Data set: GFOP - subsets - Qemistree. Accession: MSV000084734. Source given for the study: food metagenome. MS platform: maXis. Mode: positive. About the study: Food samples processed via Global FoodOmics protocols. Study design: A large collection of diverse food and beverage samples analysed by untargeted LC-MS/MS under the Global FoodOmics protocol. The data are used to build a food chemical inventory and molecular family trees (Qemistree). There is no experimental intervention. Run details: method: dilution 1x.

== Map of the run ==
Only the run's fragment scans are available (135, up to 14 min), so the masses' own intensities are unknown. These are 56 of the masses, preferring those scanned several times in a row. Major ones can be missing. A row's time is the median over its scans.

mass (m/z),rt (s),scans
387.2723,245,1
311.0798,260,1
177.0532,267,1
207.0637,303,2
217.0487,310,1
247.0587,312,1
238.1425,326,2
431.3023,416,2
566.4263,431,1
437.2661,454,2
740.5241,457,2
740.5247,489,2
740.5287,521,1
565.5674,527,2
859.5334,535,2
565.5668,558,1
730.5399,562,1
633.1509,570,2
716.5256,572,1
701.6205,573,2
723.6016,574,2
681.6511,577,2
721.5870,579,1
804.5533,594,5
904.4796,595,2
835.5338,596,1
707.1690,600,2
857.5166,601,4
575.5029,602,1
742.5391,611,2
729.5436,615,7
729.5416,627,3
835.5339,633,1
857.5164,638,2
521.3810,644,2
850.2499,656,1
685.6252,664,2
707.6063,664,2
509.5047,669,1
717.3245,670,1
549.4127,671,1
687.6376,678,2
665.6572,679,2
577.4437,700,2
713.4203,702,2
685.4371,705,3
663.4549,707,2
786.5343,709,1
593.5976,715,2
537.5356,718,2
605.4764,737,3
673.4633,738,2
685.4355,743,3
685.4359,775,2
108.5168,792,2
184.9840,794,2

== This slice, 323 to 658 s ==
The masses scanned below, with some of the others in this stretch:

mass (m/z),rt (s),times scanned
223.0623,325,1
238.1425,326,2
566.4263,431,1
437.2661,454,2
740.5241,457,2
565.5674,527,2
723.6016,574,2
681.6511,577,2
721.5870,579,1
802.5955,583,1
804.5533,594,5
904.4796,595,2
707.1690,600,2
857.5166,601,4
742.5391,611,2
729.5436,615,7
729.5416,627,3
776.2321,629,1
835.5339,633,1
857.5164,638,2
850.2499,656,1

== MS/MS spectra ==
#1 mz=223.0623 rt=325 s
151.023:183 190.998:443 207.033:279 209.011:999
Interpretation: Likely metal adduct ion.

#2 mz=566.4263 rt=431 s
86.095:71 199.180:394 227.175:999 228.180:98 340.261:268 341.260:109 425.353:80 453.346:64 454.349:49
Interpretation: Likely formula C30H55N5O5 ([M+H]+, ion C30H56N5O5+). Class: Carboxylic acids and derivatives.
Candidates for C30H55N5O5 [M+H]+, with the chance of each: CC(C)CC1NC(=O)C(CC(C)C)NC(=O)C(CC(C)C)NC(=O)C(CC(C)C)NC(=O)C(CC(C)C)NC1=O: 19% | Viscumamide, CCC(C)C1NC(=O)C(CC(C)C)NC(=O)C(C(C)CC)NC(=O)C(CC(C)C)NC(=O)C(CC(C)C)NC1=O: 13% | Clavatustide C, CCC(C)C1NC(=O)C(CC(C)C)NC(=O)C(CC(C)C)NC(=O)C(CC(C)C)NC(=O)C(C(C)CC)NC1=O: 7% | Cyclo-(L-Ile-Leu-Leu-Leu-Leu), CCC(C)C1NC(=O)C(CC(C)C)NC(=O)C(CC(C)C)NC(=O)C(CC(C)C)NC(=O)C(CC(C)C)NC1=O: 7% | not listed: 54%
Annotated peaks: m/z 199.180 C11H23N2O+ | m/z 227.175 C12H23N2O2+ | m/z 425.353 C28H45N2O+

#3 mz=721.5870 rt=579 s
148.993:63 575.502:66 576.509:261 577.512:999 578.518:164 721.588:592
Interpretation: Candidate ion formulas, none certain: C39H82N2O7P+ 0.33.

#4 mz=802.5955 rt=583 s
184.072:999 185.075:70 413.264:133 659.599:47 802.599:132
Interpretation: Likely formula C44H84NO9P ([M+H]+, ion C44H85NO9P+). Class: Glycerophospholipids.
Annotated peaks: m/z 184.072 C5H15NO4P+ | m/z 413.264 C19H42O7P+ | m/z 659.599 C43H79O4+ (CH6NO5P lost) | m/z 802.599 precursor

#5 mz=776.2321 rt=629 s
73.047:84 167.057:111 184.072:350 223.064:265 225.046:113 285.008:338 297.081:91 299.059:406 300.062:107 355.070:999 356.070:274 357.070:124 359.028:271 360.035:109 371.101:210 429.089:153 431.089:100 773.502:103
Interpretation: Likely siloxane background ion.

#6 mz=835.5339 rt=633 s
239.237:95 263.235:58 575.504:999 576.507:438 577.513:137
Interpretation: Tentatively the lipid PI 34:2 (C43H79O13P, [M+H]+).
Annotated peaks: m/z 239.237 C16H31O+ | m/z 263.235 C18H31O+ | m/z 575.504 C37H67O4+

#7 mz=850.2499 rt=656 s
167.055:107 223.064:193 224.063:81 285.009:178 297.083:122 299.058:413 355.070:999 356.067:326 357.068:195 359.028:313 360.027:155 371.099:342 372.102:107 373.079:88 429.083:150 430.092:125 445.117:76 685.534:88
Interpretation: Likely siloxane background ion.

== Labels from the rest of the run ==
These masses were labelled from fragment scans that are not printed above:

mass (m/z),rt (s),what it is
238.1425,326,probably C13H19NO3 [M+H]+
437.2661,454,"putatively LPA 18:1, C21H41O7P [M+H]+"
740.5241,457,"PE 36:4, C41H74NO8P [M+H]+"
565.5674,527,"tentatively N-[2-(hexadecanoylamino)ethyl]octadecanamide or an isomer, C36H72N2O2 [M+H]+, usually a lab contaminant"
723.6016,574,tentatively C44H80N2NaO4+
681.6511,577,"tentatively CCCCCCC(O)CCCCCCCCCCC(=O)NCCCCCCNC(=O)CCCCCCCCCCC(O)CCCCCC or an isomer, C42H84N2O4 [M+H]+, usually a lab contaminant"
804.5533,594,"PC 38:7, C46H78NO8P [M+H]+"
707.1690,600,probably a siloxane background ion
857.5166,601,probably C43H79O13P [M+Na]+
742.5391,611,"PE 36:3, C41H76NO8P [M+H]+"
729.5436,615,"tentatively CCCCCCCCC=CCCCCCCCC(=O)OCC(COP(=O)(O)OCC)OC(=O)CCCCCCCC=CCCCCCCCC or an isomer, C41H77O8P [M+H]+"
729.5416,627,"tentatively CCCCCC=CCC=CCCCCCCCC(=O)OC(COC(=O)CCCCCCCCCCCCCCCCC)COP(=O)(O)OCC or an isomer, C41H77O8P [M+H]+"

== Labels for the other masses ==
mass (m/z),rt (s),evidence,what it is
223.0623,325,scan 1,probably a metal adduct ion
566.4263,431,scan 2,probably C30H55N5O5 [M+H]+
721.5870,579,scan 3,not assigned
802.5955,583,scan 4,probably C44H84NO9P [M+H]+
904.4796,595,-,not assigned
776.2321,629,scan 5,probably a siloxane background ion
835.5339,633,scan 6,"tentatively PI 34:2, C43H79O13P [M+H]+"
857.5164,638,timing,probably [M+Na]+ of the molecule that gives 835.5339 (tentatively PI 34:2)
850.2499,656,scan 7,probably a siloxane background ion

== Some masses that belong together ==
- At 633 s, 2 masses probably come from one molecule, tentatively PI 34:2 (C43H79O13P): 835.5339 [M+H]+ and 857.5164 [M+Na]+.